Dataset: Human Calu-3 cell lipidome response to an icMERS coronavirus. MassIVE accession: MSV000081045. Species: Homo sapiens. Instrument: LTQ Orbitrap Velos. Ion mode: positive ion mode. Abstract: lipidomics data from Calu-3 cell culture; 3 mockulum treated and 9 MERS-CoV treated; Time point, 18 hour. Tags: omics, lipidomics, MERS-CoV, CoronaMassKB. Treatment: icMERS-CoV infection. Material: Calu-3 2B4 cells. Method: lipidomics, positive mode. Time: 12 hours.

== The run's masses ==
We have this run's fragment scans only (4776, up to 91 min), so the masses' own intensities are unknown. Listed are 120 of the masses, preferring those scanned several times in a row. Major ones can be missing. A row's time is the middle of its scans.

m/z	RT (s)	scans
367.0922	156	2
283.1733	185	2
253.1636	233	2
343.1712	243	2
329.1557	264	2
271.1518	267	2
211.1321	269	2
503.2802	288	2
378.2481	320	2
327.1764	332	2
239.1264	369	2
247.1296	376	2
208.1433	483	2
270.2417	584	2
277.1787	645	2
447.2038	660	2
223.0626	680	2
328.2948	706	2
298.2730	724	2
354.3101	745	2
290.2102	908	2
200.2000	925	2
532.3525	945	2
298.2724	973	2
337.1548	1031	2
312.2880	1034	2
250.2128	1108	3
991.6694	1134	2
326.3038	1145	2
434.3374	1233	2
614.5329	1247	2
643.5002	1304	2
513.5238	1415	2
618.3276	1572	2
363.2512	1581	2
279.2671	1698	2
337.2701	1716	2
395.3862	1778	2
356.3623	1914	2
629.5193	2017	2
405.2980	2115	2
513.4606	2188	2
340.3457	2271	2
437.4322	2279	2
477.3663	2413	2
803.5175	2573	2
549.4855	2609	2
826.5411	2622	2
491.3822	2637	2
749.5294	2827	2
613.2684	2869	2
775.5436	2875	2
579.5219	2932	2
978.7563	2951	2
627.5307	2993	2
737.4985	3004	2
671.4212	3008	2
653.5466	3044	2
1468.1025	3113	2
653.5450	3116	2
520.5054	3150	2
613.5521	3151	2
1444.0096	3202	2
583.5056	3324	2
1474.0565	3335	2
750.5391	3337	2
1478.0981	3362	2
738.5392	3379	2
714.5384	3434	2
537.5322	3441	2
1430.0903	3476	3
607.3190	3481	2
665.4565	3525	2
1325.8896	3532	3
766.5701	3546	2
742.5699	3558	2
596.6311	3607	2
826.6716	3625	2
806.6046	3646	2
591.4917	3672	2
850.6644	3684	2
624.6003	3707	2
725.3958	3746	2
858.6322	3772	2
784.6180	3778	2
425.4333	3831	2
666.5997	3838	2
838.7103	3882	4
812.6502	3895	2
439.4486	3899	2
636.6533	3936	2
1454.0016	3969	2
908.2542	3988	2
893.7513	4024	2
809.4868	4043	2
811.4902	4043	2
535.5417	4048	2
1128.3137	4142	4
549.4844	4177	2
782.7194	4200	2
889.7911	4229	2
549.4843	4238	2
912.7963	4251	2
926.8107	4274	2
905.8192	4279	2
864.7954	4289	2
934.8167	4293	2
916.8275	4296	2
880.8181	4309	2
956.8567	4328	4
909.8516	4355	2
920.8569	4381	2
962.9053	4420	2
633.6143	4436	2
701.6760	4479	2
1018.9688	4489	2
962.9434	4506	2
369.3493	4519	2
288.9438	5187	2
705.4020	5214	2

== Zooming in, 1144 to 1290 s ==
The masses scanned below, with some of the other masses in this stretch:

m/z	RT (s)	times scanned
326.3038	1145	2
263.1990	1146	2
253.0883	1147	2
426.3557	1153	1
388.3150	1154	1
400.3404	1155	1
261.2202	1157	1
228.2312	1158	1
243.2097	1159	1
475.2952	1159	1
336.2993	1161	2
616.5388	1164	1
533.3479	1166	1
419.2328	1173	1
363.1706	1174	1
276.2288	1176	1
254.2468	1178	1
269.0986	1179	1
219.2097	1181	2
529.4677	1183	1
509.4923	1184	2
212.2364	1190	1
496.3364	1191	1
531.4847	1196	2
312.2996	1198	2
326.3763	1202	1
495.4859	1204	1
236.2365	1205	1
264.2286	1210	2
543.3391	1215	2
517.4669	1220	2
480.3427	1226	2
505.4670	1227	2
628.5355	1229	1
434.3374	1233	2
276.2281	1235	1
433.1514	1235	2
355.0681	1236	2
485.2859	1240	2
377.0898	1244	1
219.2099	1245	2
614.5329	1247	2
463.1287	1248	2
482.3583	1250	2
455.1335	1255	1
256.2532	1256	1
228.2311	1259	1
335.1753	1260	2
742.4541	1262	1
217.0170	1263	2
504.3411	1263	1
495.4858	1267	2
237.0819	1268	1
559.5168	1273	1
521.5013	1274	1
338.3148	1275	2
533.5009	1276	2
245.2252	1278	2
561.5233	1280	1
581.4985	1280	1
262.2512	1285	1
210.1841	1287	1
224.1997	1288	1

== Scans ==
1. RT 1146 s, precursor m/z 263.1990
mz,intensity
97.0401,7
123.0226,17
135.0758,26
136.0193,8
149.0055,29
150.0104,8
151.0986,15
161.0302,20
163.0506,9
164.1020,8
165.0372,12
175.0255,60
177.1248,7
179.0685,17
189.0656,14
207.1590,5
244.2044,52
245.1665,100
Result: Composition C17H27O2+; not identified further. This scan alone may not settle the call. Some main peaks are unassigned, so the spectrum may be mixed.

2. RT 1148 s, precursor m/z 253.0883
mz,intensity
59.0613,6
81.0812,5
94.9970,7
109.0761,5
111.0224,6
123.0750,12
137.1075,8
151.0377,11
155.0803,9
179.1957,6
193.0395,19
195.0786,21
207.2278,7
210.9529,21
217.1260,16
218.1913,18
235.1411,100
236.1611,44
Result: Unassigned.

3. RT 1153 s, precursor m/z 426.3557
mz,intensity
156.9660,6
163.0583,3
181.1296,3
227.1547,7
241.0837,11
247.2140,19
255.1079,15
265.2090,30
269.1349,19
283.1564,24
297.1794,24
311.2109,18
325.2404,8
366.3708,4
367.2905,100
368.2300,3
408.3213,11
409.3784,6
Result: Best ion formula, uncertain: C25H48NO4+. Some main peaks are unassigned, so the spectrum may be mixed.

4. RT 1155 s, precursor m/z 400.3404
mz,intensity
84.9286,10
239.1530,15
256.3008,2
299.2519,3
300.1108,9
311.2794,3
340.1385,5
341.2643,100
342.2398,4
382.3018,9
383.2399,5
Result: Composition C23H46NO4+; not identified further. Some main peaks are unassigned, so the spectrum may be mixed.

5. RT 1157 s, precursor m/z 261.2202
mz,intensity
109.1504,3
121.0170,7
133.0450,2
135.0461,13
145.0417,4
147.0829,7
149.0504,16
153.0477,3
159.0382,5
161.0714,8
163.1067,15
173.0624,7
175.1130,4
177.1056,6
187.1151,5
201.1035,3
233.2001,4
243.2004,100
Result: Best ion formula, uncertain: C18H29O+. This scan alone may not settle the call. Some main peaks are unassigned, so the spectrum may be mixed.

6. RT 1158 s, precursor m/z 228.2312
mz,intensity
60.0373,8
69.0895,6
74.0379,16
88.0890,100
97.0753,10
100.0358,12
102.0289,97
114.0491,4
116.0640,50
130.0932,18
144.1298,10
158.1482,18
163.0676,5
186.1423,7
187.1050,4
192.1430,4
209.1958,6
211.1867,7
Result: Best ion formula, uncertain: C14H30NO+.

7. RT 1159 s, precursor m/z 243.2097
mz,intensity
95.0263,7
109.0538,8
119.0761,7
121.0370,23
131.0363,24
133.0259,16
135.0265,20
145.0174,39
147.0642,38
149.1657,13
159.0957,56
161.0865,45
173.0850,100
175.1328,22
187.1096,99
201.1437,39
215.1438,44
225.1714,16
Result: Composition C18H27+; not identified further. This scan alone may not settle the call. Some main peaks are unassigned, so the spectrum may be mixed.

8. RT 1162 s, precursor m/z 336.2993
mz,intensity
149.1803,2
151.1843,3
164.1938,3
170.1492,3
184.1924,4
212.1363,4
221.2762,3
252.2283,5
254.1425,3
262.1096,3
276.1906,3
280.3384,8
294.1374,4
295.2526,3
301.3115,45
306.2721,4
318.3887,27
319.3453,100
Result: Best ion formula, uncertain: C20H38N3O+. This scan alone may not settle the call. Some main peaks are unassigned, so the spectrum may be mixed.

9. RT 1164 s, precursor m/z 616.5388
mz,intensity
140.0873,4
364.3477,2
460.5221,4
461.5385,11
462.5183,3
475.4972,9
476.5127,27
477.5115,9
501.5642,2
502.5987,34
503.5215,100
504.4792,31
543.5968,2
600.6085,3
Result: Reads as inorganic or metal-containing ion.

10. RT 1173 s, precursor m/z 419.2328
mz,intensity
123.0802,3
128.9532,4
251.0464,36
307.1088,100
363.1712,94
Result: Tentatively CC(C)(C)c1ccc(OP(=O)(O)Oc2ccccc2C(C)(C)C)c(C(C)(C)C)c1 or a related isomer (C24H35O4P, [M+H]+). Likely class: Organic phosphoric acids and derivatives.
Ranked candidates for C24H35O4P [M+H]+: CC(C)(C)c1ccc(OP(=O)(O)Oc2ccccc2C(C)(C)C)c(C(C)(C)C)c1: 13%; CC(C)(C)c1ccc(OP(=O)(O)Oc2ccc(C(C)(C)C)cc2C(C)(C)C)cc1 (in silico): 5%; something else: 82%
Assigned peaks: 251.0464 C12H12O4P+; 307.1088 C16H20O4P+; 363.1712 C20H28O4P+ loss of C4H8

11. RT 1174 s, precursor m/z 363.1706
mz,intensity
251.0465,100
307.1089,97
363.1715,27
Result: C20H28O4P+; most likely C20H27O4P as [M+H]+. No structure assigned. Likely class: Organic phosphoric acids and derivatives.
Ranked candidates for C20H27O4P [M+H]+: bis(4-tert-butylphenyl) hydrogen phosphate, CC(C)(C)c1ccc(OP(=O)(O)Oc2ccc(C(C)(C)C)cc2)cc1: 28%; bis(2-tert-butylphenyl) hydrogen phosphate, CC(C)(C)c1ccccc1OP(=O)(O)Oc1ccccc1C(C)(C)C: 8%; something else: 64%
Assigned peaks: 251.0465 C12H12O4P+; 307.1089 C16H20O4P+ loss of C4H8; 363.1715 precursor

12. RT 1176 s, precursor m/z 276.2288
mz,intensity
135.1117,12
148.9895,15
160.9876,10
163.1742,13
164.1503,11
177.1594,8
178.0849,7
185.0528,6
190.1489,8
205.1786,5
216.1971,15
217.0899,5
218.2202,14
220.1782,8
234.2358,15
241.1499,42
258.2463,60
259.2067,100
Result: Composition C16H31NNaO+; not identified further. Another ion of the same compound would help confirm this. Some main peaks are unassigned, so the spectrum may be mixed.

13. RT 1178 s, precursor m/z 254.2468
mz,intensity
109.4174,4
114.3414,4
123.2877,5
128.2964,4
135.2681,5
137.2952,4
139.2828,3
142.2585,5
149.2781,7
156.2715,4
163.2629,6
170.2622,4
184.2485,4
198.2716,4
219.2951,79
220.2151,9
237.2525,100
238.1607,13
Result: Best ion formula, uncertain: C16H32NO+. Some main peaks are unassigned, so the spectrum may be mixed.

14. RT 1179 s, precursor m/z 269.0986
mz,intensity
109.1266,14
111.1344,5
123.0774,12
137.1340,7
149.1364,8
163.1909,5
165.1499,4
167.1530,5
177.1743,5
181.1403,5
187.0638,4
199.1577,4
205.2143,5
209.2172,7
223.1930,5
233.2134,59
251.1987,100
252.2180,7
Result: Best ion formula, uncertain: C17H17OS+. This scan alone may not settle the call. Some main peaks are unassigned, so the spectrum may be mixed.

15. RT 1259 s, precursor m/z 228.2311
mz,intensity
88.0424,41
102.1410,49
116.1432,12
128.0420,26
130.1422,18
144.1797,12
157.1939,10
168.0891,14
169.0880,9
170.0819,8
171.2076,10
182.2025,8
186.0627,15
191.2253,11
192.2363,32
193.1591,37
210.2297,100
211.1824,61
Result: Best ion formula, uncertain: C14H30NO+. Some main peaks are unassigned, so the spectrum may be mixed.

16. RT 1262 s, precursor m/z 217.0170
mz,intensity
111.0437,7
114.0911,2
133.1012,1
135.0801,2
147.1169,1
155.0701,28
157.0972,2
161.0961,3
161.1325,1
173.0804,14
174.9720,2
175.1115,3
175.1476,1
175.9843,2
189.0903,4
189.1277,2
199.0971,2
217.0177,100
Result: No annotation.

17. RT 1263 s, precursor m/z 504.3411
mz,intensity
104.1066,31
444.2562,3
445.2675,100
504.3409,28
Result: C24H52NNaO6P+; most likely C24H52NO6P as [M+Na]+. No structure assigned. Likely class: Glycerophospholipids.
Assigned peaks: 104.1066 C5H14NO+; 445.2675 C21H43NaO6P+ loss of C3H9N; 504.3409 precursor

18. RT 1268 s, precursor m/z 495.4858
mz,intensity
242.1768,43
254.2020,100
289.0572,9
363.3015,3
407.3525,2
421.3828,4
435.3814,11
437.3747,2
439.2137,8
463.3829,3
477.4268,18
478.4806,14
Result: Best ion formula, uncertain: C31H63N2O2+. This scan alone may not settle the call.

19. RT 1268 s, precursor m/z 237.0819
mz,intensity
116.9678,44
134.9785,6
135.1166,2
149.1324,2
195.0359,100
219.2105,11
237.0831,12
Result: Reads as inorganic or metal-containing ion.

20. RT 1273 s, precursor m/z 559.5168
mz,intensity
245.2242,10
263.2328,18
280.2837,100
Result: Best ion formula, uncertain: C36H67N2O2+. This scan alone may not settle the call. Some main peaks are unassigned, so the spectrum may be mixed.

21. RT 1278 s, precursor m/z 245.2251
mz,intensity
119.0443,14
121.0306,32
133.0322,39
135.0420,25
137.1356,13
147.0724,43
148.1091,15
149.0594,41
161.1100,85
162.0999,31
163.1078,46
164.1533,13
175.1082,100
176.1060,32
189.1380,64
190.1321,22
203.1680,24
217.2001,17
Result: Unassigned.

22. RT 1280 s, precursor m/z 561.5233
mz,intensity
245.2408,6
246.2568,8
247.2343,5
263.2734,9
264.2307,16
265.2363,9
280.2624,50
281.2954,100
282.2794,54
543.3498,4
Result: Best ion formula, uncertain: C36H67N2O2+. What was isolated is the M+2 isotope of that ion.

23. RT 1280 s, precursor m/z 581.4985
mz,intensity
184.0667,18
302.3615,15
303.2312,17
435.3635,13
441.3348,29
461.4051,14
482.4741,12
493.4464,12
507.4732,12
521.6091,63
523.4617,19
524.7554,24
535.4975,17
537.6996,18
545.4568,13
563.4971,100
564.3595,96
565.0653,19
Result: Best ion formula, uncertain: C36H66N2NaO2+. Another ion of the same compound would help confirm this. Some main peaks are unassigned, so the spectrum may be mixed.

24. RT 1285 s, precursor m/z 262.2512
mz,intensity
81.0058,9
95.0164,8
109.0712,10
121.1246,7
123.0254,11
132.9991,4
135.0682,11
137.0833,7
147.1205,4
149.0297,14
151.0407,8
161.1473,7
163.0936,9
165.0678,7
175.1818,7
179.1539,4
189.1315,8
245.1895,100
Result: Best ion formula, uncertain: C18H32N+. This scan alone may not settle the call. Some main peaks are unassigned, so the spectrum may be mixed.

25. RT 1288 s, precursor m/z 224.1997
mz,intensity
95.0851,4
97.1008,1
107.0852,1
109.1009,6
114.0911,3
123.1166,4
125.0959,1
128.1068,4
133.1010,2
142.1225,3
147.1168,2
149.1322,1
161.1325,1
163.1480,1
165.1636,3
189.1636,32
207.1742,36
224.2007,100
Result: A weak lead: FA 14:2 amide, C14H25NO, [M+H]+.
Assigned peaks: 95.0851 C7H11+; 109.1009 C8H13+; 114.0911 C6H12NO+; 123.1166 C9H15+; 128.1068 C7H14NO+ loss of C7H12; 142.1225 C8H16NO+ loss of C6H10; 147.1168 C11H15+; 165.1636 C12H21+ loss of C2H5NO; 189.1636 C14H21+ loss of H2O + NH3; 207.1742 C14H23O+ loss of NH3; 224.2007 precursor

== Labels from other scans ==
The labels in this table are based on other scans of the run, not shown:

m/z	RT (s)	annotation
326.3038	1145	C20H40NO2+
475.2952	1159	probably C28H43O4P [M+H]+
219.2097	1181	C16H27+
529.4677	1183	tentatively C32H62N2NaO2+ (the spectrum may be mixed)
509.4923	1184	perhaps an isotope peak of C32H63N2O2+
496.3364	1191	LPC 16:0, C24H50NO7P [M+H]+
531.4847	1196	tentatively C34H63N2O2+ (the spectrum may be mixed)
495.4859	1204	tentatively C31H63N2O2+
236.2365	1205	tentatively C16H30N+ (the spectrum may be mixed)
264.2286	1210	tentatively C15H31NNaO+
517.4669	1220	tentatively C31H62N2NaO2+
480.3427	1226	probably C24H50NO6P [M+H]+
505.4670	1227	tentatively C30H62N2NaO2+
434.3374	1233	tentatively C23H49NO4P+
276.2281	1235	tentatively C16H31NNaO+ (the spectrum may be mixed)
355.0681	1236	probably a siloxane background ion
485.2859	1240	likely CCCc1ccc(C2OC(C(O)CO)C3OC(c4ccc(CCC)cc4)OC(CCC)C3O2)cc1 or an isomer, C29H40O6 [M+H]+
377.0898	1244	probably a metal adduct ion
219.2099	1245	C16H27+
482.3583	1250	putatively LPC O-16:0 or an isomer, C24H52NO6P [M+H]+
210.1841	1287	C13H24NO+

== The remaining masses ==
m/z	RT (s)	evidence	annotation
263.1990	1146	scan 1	probably C17H27O2+ (the spectrum may be mixed)
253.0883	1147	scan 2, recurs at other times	unknown (perhaps background, or a peak's tail)
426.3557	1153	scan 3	tentatively C25H48NO4+ (the spectrum may be mixed)
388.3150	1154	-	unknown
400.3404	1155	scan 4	probably C23H46NO4+ (the spectrum may be mixed)
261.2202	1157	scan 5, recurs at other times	tentatively C18H29O+ (the spectrum may be mixed) (perhaps background, or a peak's tail)
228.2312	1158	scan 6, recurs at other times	tentatively C14H30NO+ (perhaps background, or a peak's tail)
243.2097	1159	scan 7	probably C18H27+ (the spectrum may be mixed)
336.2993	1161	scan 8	tentatively C20H38N3O+ (the spectrum may be mixed)
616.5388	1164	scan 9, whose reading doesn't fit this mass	unknown
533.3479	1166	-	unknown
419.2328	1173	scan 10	tentatively CC(C)(C)c1ccc(OP(=O)(O)Oc2ccccc2C(C)(C)C)c(C(C)(C)C)c1 or an isomer, C24H35O4P [M+H]+, usually a lab contaminant
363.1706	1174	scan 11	probably C20H27O4P [M+H]+
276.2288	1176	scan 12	probably C16H31NNaO+ (the spectrum may be mixed)
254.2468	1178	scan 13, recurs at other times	tentatively C16H32NO+ (the spectrum may be mixed) (perhaps background, or a peak's tail)
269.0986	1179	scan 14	tentatively C17H17OS+ (the spectrum may be mixed)
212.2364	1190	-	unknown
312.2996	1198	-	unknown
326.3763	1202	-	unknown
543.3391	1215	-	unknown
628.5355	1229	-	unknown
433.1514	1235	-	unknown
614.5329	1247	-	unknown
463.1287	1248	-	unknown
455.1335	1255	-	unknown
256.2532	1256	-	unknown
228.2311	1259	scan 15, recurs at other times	tentatively C14H30NO+ (the spectrum may be mixed) (perhaps background, or a peak's tail)
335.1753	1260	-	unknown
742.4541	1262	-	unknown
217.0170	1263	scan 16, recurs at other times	unknown (perhaps background, or a peak's tail)
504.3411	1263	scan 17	probably C24H52NO6P [M+Na]+
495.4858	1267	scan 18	tentatively C31H63N2O2+
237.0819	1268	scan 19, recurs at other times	probably an inorganic or metal-containing ion (perhaps background, or a peak's tail)
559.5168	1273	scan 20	tentatively C36H67N2O2+ (the spectrum may be mixed)
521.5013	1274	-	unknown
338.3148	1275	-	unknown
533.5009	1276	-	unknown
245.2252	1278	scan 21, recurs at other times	unknown (perhaps background, or a peak's tail)
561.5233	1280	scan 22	perhaps an isotope peak of C36H67N2O2+
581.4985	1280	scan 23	tentatively C36H66N2NaO2+ (the spectrum may be mixed)
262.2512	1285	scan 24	tentatively C18H32N+ (the spectrum may be mixed)
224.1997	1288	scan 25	tentatively FA 14:2 amide, C14H25NO [M+H]+